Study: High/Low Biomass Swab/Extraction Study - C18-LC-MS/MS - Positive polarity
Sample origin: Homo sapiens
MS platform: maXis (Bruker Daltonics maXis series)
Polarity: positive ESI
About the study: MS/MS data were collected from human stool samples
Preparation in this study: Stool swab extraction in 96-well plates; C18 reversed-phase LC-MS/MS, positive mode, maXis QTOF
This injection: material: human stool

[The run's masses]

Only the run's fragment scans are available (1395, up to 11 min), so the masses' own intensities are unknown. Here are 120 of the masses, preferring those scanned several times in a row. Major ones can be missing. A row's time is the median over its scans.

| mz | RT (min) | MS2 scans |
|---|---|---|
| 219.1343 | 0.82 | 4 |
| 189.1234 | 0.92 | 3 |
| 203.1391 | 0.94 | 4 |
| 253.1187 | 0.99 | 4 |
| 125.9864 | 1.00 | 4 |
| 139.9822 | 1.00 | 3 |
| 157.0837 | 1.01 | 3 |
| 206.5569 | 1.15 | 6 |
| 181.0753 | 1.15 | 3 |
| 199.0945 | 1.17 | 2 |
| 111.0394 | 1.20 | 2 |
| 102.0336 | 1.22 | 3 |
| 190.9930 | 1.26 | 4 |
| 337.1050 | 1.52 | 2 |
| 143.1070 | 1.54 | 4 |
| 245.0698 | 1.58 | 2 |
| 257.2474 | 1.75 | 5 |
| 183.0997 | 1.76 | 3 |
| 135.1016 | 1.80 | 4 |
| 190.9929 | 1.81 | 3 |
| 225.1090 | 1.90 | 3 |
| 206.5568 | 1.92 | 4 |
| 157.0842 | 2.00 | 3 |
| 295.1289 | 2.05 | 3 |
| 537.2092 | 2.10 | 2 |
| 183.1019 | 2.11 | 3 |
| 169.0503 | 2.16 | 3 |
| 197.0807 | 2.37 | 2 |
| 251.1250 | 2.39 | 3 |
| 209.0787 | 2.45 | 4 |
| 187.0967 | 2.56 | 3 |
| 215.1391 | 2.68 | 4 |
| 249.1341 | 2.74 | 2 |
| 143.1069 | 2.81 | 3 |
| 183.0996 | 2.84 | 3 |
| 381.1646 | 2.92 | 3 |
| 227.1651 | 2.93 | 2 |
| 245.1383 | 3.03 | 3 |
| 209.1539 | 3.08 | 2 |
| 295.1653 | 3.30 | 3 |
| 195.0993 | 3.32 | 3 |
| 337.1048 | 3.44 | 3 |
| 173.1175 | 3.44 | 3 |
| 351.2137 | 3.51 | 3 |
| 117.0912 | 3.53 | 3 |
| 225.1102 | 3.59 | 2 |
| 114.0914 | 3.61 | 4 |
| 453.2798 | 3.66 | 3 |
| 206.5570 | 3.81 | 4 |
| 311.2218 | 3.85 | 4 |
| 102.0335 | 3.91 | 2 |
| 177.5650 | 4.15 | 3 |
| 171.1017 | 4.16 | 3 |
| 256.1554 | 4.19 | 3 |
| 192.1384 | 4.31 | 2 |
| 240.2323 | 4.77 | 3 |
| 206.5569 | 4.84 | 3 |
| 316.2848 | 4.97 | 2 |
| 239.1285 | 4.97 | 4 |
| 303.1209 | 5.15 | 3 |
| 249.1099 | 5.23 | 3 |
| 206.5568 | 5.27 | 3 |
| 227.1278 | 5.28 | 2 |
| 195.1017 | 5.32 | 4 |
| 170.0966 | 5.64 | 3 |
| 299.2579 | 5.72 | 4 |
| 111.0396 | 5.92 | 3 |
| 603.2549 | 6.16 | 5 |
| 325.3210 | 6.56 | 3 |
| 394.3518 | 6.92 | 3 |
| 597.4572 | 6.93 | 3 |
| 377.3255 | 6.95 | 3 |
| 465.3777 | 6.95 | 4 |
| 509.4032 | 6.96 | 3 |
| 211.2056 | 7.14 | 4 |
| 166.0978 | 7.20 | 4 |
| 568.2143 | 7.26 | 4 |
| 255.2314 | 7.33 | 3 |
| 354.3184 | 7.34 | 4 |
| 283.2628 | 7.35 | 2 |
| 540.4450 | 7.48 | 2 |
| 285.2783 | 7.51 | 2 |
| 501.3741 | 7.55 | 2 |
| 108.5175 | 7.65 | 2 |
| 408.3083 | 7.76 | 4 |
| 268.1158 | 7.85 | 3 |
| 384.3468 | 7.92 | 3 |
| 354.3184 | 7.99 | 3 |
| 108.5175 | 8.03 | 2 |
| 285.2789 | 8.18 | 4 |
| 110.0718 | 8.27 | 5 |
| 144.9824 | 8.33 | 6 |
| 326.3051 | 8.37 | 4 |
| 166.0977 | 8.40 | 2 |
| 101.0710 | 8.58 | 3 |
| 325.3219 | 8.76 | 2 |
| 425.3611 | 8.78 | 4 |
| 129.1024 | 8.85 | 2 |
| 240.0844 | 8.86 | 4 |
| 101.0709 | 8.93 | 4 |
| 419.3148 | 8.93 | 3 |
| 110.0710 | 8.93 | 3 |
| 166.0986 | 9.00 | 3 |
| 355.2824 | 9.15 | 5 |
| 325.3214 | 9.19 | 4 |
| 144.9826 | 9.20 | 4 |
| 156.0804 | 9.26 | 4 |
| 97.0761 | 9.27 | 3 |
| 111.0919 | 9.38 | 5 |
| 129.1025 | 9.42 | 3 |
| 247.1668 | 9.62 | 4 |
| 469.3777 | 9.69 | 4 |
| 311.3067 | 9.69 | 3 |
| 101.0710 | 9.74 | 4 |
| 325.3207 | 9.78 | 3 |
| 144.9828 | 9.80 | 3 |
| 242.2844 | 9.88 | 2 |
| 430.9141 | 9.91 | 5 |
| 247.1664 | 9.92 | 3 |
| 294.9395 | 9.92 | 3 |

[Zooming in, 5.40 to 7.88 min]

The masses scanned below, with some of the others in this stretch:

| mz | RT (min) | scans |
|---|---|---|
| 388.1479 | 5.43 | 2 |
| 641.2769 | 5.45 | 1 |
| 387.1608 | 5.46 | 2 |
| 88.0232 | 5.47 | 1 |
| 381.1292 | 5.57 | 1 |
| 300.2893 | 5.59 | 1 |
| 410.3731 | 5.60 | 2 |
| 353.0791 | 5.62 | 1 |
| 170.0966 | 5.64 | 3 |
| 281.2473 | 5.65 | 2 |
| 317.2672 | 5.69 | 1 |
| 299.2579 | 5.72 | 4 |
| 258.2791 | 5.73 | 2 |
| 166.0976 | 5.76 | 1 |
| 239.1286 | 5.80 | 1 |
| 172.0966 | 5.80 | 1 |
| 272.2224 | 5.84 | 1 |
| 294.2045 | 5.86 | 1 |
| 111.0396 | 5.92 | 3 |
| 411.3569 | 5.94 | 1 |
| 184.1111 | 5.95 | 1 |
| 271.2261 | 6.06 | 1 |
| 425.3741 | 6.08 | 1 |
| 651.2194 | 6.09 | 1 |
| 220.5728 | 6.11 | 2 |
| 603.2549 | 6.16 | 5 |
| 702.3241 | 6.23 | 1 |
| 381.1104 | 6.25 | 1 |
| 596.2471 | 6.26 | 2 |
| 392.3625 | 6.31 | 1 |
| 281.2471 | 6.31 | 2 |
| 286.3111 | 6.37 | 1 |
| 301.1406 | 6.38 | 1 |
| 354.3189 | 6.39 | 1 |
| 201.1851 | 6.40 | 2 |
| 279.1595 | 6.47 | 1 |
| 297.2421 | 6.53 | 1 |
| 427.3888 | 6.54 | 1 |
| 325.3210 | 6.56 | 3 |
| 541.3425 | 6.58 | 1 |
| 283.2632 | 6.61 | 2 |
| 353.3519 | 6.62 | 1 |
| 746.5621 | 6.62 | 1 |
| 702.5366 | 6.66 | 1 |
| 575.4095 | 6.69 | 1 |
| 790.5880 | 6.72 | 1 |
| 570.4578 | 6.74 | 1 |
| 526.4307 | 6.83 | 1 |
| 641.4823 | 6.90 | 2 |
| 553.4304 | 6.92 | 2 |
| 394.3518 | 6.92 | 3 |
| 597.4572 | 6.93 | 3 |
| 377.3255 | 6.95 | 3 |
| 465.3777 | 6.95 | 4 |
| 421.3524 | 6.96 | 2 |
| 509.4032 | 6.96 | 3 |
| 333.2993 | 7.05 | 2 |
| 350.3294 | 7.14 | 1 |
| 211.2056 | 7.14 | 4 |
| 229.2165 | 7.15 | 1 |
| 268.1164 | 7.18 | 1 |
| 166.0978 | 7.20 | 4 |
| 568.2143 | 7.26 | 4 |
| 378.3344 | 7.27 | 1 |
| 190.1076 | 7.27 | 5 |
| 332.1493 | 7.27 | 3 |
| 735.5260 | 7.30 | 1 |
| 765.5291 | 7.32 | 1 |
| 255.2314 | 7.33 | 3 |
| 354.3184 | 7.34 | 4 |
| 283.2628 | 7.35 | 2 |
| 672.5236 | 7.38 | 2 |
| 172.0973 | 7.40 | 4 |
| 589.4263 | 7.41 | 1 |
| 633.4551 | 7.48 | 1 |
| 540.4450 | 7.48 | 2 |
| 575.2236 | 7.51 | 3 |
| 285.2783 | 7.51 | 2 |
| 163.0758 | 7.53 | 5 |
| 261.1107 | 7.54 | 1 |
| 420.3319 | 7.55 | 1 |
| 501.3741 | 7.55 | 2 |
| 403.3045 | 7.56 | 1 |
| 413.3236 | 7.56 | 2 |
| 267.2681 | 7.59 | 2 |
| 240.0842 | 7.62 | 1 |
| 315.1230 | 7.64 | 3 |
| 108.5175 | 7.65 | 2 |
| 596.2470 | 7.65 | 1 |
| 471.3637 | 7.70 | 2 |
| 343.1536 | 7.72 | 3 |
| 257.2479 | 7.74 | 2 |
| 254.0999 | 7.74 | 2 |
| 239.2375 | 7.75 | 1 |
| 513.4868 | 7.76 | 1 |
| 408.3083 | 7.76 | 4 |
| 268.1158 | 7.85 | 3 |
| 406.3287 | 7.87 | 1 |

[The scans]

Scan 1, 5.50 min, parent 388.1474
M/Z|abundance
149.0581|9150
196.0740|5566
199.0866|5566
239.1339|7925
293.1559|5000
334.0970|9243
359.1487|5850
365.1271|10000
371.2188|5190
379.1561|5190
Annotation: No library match. Formula: undetermined.

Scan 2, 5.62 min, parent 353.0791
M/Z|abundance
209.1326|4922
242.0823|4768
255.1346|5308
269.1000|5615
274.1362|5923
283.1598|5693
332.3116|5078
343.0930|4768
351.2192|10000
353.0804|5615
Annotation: Ion formula probably C18H18KO5+. Another ion of the same compound would help confirm this. Some main peaks are unassigned, so the spectrum may be mixed.

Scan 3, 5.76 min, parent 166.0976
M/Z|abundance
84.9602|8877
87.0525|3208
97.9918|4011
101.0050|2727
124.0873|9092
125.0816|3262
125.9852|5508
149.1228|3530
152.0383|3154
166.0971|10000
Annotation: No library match. Formula: undetermined. Neutral losses: C2H2O to 124.0873.

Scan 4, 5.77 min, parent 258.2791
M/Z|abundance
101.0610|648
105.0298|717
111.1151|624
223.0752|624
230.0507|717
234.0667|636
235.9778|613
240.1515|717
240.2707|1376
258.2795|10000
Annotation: Ion formula probably C16H36NO+.

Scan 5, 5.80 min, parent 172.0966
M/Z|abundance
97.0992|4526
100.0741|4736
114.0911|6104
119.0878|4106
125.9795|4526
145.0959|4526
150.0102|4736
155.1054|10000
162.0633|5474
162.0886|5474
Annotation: Ion formula probably C8H14NO3+. This scan alone may not settle the call. Some main peaks are unassigned, so the spectrum may be mixed.

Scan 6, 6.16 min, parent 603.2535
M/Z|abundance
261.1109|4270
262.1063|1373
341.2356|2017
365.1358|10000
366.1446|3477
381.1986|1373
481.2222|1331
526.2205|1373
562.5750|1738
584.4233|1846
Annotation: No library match. Formula: undetermined.

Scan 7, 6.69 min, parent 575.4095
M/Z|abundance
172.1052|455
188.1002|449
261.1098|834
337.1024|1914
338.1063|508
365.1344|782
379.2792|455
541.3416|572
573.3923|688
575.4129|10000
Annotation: Ion formula probably C29H60NaO9+. Another ion of the same compound would help confirm this.

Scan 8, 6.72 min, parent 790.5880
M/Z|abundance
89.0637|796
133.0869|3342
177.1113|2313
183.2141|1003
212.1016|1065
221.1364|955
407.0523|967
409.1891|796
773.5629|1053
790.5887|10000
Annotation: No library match. Formula: undetermined. Neutral losses: NH3 to 773.5629.

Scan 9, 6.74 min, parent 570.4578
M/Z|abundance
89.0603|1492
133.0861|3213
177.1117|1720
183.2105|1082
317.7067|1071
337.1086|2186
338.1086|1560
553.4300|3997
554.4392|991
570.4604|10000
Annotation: The ion is C29H64NO9+. This scan alone may not settle the call.

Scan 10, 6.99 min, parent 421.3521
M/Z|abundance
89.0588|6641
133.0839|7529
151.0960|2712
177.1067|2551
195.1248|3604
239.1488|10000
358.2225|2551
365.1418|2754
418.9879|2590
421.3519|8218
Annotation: C23H49O6+; most likely C23H48O6 as [M+H]+. No structure assigned. Some main peaks are unassigned, so the spectrum may be mixed.

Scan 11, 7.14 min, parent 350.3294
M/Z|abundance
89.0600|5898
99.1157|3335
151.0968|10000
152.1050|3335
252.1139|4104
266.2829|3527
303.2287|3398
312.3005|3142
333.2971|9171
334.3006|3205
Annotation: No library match. Formula: undetermined. Fragments with one fitting formula: 99.1157 C7H15+, 89.0600 C4H9O2+. Often a marker: 89.0600 (polyethylene glycol unit); isomers are possible.

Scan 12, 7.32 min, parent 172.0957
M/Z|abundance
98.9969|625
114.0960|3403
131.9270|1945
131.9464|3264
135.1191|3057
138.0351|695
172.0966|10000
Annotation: Ion formula probably C8H14NO3+. This scan alone may not settle the call.

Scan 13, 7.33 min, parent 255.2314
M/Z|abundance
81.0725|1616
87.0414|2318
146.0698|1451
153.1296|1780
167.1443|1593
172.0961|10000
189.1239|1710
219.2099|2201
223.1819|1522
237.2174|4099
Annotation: Ion formula probably C16H31O2+. Some main peaks are unassigned, so the spectrum may be mixed.

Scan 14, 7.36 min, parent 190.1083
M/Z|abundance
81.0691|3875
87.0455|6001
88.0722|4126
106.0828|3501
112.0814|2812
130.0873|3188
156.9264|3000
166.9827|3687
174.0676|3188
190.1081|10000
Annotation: Ion formula probably C8H16NO4+.

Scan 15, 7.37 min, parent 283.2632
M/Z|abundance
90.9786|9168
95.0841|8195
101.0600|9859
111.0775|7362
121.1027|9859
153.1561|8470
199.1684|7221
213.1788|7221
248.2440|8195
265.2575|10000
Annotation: Ion formula probably C18H35O2+. Some main peaks are unassigned, so the spectrum may be mixed.

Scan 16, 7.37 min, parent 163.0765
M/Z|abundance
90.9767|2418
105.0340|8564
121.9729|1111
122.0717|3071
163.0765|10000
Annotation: C10H11O2+; most likely C10H10O2 as [M+H]+. No structure assigned. Estimated probability 0.86.
Fragment ions: 105.0340 C7H5O+; 163.0765 C10H11O2+ precursor
Chance of each structure for C10H10O2 [M+H]+: Benzoylacetone, CC(=O)CC(=O)c1ccccc1 (0.25); 1-(7-methoxycyclohepta-1,3,4,6-tetraen-1-yl)ethanone, COC1=CC=C=CC=C1C(C)=O (0.13); Allyl benzoate, C=CCOC(=O)c1ccccc1 (0.12); something else (0.50)

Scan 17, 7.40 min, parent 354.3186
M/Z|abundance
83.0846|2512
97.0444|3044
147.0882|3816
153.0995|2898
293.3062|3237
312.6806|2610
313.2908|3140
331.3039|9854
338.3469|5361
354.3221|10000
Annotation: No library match. Formula: undetermined. Fragments with one fitting formula: 83.0846 C6H11+.

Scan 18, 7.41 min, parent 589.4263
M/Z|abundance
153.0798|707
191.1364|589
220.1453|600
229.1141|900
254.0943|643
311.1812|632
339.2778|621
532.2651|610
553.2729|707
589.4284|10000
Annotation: Ion formula probably C30H62NaO9+. Another ion of the same compound would help confirm this.

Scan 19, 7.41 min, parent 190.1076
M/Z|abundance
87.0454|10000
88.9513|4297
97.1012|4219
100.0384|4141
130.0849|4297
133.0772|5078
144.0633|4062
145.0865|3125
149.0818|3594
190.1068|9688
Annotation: Ion formula probably C8H16NO4+. Estimated probability 0.68.
Fragment ions: 87.0454 C4H7O2+; 97.1012 C7H13+; 100.0384 C4H6NO2+; 130.0849 C6H12NO2+; 145.0865 C7H13O3+; 149.0818 C6H13O4+; 190.1068 C8H16NO4+ precursor

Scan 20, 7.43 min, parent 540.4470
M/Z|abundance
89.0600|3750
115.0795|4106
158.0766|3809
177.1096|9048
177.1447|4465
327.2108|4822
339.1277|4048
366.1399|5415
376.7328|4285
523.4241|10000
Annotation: Ion formula probably C28H62NO8+. This scan alone may not settle the call. Some main peaks are unassigned, so the spectrum may be mixed.

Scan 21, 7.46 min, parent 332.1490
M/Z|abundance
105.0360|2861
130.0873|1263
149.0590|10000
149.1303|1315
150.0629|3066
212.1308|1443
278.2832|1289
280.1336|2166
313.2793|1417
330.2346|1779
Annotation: Ion formula probably C18H22NO5+. This scan alone may not settle the call.

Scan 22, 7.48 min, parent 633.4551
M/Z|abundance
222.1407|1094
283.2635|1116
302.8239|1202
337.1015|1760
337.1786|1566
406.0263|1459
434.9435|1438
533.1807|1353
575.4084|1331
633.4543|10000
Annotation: Ion formula probably C32H66NaO10+. Another ion of the same compound would help confirm this.

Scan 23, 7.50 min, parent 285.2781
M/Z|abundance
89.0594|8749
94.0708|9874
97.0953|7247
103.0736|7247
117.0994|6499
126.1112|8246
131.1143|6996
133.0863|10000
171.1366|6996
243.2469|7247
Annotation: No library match. Formula: undetermined. Fragments with one fitting formula: 89.0594 C4H9O2+. Often a marker: 89.0594 (polyethylene glycol unit); isomers are possible.

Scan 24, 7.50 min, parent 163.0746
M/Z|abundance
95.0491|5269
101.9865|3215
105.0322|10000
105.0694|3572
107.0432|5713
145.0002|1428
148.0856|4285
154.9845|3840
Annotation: C10H11O2+; most likely C10H10O2 as [M+H]+. No structure assigned. This scan alone may not settle the call. Estimated probability 0.74.
Fragment ions: 95.0491 C6H7O+; 105.0322 C7H5O+; 105.0694 C8H9+
Chance of each structure for C10H10O2 [M+H]+: 3,6-dimethyl-1,4-benzodioxine, CC1=COc2ccc(C)cc2O1 (0.19); Benzoylacetone, CC(=O)CC(=O)c1ccccc1 (0.10); Allyl benzoate, C=CCOC(=O)c1ccccc1 (0.10); something else (0.61)

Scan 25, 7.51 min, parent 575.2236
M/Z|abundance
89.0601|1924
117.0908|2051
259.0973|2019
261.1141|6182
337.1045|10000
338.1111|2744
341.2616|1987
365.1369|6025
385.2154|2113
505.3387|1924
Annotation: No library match. Formula: undetermined. Fragments with one fitting formula: 89.0601 C4H9O2+. Often a marker: 89.0601 (polyethylene glycol unit); isomers are possible.

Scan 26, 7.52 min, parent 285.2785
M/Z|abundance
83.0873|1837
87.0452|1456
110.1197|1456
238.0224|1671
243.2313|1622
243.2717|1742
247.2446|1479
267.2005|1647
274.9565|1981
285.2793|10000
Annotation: Ion formula probably C18H37O2+. This scan alone may not settle the call. Some main peaks are unassigned, so the spectrum may be mixed.

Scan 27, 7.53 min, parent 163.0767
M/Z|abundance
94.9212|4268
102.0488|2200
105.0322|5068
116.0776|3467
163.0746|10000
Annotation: Ion formula probably C10H11O2+. This scan alone may not settle the call.

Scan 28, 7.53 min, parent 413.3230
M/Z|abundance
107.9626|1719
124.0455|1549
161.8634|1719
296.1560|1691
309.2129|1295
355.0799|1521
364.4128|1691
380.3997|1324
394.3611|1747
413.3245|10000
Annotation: The ion is C22H46NaO5+. Another ion of the same compound would help confirm this. Some main peaks are unassigned, so the spectrum may be mixed.

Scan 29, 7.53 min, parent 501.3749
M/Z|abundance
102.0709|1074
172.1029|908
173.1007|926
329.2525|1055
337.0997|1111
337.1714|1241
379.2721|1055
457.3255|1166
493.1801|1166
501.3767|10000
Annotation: The ion is C26H54NaO7+. Another ion of the same compound would help confirm this.

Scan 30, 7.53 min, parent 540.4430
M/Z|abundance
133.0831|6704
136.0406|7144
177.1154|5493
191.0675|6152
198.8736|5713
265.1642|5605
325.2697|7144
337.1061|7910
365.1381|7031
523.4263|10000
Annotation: Ion formula probably C28H62NO8+. This scan alone may not settle the call. Some main peaks are unassigned, so the spectrum may be mixed.

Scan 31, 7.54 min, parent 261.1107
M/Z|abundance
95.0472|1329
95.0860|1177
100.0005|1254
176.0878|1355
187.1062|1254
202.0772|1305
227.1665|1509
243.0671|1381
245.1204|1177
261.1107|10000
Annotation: Ion formula probably C13H18NaO4+. Another ion of the same compound would help confirm this.

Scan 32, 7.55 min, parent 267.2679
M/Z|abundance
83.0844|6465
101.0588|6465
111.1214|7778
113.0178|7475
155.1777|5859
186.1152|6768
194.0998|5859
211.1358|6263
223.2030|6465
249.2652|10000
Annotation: The ion is C18H35O+. This scan alone may not settle the call. Some main peaks are unassigned, so the spectrum may be mixed.

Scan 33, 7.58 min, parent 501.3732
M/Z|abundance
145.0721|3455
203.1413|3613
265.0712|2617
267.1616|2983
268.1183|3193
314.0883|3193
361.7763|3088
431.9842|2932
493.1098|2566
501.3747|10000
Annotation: Ion formula probably C26H54NaO7+. Another ion of the same compound would help confirm this. Some main peaks are unassigned, so the spectrum may be mixed.

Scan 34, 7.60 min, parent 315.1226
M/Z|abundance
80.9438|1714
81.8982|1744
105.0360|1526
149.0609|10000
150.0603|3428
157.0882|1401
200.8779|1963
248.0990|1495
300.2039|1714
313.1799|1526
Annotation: [M+H]+ of C18H18O5; best candidate, uncertain: Diethylene glycol dibenzoate, O=C(OCCOCCOC(=O)c1ccccc1)c1ccccc1. Some main peaks are unassigned, so the spectrum may be mixed.

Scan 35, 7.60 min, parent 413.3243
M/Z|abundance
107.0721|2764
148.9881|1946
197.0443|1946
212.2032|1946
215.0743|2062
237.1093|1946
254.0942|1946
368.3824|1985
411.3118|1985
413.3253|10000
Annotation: Ion formula probably C22H46NaO5+. Another ion of the same compound would help confirm this. Some main peaks are unassigned, so the spectrum may be mixed.

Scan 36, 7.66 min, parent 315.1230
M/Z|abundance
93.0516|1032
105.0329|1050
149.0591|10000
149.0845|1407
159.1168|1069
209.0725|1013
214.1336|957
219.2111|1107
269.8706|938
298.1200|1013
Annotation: Likely Diethylene glycol dibenzoate, O=C(OCCOCCOC(=O)c1ccccc1)c1ccccc1 (C18H18O5, [M+H]+). This scan alone may not settle the call. Estimated probability 0.78.
Fragment ions: 105.0329 C7H5O+ benzoyl; 149.0591 C9H9O2+ (piece *CCOC(=O)c1ccccc1); 159.1168 C12H15+
Chance of each structure for C18H18O5 [M+H]+: Diethylene glycol dibenzoate, O=C(OCCOCCOC(=O)c1ccccc1)c1ccccc1 (0.78); something else (0.22)

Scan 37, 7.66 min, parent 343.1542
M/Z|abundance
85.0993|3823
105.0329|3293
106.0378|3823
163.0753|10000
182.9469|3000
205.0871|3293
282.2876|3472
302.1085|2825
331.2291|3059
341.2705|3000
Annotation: Ion formula probably C20H23O5+. Some main peaks are unassigned, so the spectrum may be mixed.

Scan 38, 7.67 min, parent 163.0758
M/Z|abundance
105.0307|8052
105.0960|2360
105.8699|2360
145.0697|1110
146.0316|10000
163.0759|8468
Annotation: Ion formula probably C10H11O2+. This scan alone may not settle the call.

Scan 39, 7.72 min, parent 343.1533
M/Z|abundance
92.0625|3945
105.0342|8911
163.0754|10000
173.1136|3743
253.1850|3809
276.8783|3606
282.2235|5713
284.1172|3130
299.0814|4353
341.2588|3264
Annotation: [M+H]+ of C20H22O5; a weak lead is Di(propylene glycol) dibenzoate, CC(COCC(C)OC(=O)c1ccccc1)OC(=O)c1ccccc1 or something close to it. Some main peaks are unassigned, so the spectrum may be mixed.

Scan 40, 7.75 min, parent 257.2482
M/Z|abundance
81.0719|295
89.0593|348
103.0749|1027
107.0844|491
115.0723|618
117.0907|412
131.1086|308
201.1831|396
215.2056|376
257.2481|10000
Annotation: C16H33O2+; most likely C16H32O2 as [M+H]+. No structure assigned.

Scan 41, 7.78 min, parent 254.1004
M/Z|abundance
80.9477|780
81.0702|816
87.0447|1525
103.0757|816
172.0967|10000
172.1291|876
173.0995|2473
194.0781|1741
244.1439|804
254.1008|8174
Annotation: C10H17NNaO5+; most likely C10H17NO5 as [M+Na]+. No structure assigned. Estimated probability 0.85. Class: Carboxylic acids and derivatives. This scan alone may not settle the call.
Fragment ions: 81.0702 C6H9+; 87.0447 C4H7O2+; 103.0757 C5H11O2+; 172.0967 C8H14NO3+; 194.0781 C8H13NNaO3+; 254.1008 C10H17NNaO5+ precursor
Chance of each structure for C10H17NO5 [M+Na]+: 2-[acetyl(2-acetyloxyethyl)amino]ethyl acetate, CC(=O)OCCN(CCOC(C)=O)C(C)=O (0.34); (2-acetamido-3-acetyloxybutyl) acetate, CC(=O)NC(COC(C)=O)C(C)OC(C)=O (0.03); something else (0.63)

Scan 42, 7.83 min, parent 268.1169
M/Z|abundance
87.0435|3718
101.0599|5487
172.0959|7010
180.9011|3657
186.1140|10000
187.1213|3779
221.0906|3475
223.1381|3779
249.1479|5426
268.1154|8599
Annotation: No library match. Tentative formulas, best first: C13H18NO5+ 0.11. Fragments with one fitting formula: 87.0435 C4H7O2+.

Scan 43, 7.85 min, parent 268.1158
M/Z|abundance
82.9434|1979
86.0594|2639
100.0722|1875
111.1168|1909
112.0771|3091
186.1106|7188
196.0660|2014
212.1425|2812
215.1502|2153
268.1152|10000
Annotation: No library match. Formula: undetermined. Fragments with one fitting formula: 112.0771 C6H10NO+, 111.1168 C8H15+, 86.0594 C4H8NO+.

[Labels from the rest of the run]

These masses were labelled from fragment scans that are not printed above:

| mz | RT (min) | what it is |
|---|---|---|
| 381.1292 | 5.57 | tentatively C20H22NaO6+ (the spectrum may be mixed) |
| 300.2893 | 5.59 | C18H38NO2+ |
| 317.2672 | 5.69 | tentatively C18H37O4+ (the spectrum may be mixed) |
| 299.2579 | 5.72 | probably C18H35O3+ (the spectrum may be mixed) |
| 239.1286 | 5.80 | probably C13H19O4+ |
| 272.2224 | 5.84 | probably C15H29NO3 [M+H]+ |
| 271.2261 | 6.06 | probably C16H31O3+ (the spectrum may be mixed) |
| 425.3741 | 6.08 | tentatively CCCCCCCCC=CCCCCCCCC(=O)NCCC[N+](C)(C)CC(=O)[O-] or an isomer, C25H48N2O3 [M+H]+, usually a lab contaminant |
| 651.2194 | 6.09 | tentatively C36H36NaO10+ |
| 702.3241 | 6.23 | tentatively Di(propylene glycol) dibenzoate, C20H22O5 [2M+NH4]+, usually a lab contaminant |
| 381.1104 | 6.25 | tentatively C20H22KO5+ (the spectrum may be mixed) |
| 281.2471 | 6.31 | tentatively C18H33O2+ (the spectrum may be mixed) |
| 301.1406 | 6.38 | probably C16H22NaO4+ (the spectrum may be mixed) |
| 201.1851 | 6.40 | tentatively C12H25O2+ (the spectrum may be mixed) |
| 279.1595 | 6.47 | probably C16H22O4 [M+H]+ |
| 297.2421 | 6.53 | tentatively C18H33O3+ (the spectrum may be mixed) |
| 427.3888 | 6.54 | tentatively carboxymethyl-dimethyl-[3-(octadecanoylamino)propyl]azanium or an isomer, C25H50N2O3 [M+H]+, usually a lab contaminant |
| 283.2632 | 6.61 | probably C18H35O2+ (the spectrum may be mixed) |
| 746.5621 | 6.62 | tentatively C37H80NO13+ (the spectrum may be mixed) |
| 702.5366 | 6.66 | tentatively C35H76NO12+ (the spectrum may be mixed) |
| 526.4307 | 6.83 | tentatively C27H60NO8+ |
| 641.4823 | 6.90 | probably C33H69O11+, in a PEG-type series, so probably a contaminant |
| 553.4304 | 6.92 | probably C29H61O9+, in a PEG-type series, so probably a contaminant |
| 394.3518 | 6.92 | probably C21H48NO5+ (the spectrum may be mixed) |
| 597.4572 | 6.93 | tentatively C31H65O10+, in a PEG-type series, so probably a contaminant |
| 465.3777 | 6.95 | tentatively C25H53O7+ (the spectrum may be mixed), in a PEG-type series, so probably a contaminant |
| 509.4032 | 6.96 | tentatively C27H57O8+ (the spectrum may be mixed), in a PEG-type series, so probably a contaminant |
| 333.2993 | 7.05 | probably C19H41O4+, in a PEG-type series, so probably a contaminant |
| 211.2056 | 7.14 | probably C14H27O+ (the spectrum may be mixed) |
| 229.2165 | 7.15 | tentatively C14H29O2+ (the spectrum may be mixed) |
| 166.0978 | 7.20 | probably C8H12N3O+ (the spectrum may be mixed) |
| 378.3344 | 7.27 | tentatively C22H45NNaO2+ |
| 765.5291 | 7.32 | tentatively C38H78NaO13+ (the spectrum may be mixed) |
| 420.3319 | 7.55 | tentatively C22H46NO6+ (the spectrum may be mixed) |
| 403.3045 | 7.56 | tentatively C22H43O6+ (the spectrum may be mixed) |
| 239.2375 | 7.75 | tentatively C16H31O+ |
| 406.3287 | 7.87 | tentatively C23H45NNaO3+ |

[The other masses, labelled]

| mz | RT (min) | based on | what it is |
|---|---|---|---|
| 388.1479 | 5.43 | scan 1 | unlabelled |
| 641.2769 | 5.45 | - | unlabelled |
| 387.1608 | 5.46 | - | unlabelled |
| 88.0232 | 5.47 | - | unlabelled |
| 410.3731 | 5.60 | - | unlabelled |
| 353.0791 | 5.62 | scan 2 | tentatively C18H18KO5+ (the spectrum may be mixed) |
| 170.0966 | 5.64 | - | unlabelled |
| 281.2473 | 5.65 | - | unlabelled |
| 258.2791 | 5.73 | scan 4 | tentatively C16H36NO+ |
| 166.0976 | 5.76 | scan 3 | unlabelled |
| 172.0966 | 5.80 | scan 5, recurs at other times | tentatively C8H14NO3+ (the spectrum may be mixed) (perhaps background, or a peak's tail) |
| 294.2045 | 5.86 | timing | probably [M+Na]+ of the molecule that gives 272.2224 (C15H29NO3) |
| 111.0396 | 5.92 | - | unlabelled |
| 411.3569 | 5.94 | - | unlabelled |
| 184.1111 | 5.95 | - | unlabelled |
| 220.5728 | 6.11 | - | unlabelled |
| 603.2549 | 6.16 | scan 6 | unlabelled |
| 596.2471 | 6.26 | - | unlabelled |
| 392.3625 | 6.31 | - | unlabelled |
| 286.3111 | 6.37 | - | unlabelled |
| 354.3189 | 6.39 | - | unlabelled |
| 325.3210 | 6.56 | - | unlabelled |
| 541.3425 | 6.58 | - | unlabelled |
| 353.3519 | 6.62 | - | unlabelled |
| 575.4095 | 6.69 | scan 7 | tentatively C29H60NaO9+ |
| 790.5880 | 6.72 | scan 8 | unlabelled |
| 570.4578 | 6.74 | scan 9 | probably C29H64NO9+ |
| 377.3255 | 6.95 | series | likely an ethoxylated polymer, in a series 44.026 Da apart in neutral mass |
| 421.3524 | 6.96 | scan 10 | probably C23H48O6 [M+H]+ (the spectrum may be mixed), in a PEG-type series, so probably a contaminant |
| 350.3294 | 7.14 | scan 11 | unlabelled |
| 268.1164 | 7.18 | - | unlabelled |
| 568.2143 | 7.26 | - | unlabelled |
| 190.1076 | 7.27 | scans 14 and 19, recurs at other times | tentatively C8H16NO4+ (perhaps background, or a peak's tail) |
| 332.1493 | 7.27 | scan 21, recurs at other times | tentatively C18H22NO5+ (perhaps background, or a peak's tail) |
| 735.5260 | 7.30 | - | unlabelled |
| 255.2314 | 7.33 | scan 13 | tentatively C16H31O2+ (the spectrum may be mixed) |
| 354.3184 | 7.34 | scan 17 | unlabelled |
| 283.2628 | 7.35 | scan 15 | tentatively C18H35O2+ (the spectrum may be mixed) |
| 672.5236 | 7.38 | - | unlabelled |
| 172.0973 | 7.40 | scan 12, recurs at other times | tentatively C8H14NO3+ (perhaps background, or a peak's tail) |
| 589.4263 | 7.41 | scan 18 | tentatively C30H62NaO9+ |
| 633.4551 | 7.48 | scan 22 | tentatively C32H66NaO10+ |
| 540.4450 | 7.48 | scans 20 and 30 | tentatively C28H62NO8+ (the spectrum may be mixed) |
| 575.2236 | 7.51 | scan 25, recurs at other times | unlabelled (perhaps background, or a peak's tail) |
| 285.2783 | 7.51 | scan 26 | tentatively C18H37O2+ (the spectrum may be mixed) |
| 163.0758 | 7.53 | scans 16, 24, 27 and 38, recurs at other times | probably C10H10O2 [M+H]+ (perhaps background, or a peak's tail) |
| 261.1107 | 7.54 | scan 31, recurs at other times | tentatively C13H18NaO4+ (perhaps background, or a peak's tail) |
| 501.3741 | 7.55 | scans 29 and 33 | probably C26H54NaO7+ |
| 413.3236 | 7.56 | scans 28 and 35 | probably C22H46NaO5+ (the spectrum may be mixed) |
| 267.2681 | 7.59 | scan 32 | probably C18H35O+ (the spectrum may be mixed) |
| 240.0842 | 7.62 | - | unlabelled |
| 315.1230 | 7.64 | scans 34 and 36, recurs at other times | likely Diethylene glycol dibenzoate, C18H18O5 [M+H]+, usually a lab contaminant (perhaps background, or a peak's tail) |
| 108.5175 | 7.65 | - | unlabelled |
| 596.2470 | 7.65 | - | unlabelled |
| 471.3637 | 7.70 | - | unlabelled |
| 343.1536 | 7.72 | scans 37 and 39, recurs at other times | tentatively Di(propylene glycol) dibenzoate or an isomer, C20H22O5 [M+H]+ (the spectrum may be mixed), usually a lab contaminant (perhaps background, or a peak's tail) |
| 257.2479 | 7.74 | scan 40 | probably C16H32O2 [M+H]+ |
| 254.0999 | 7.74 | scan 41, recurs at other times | probably C10H17NO5 [M+Na]+ (perhaps background, or a peak's tail) |
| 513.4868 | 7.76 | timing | probably [2M+H]+ of the molecule that gives 257.2479 (C16H32O2) |
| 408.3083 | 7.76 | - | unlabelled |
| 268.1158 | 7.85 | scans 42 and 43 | unlabelled |

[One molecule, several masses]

- At 5.84 min, 2 masses probably come from one molecule, C15H29NO3: 272.2224 [M+H]+ and 294.2045 [M+Na]+.
- At 7.74 min, 2 masses probably come from one molecule, C16H32O2: 257.2479 [M+H]+ and 513.4868 [2M+H]+.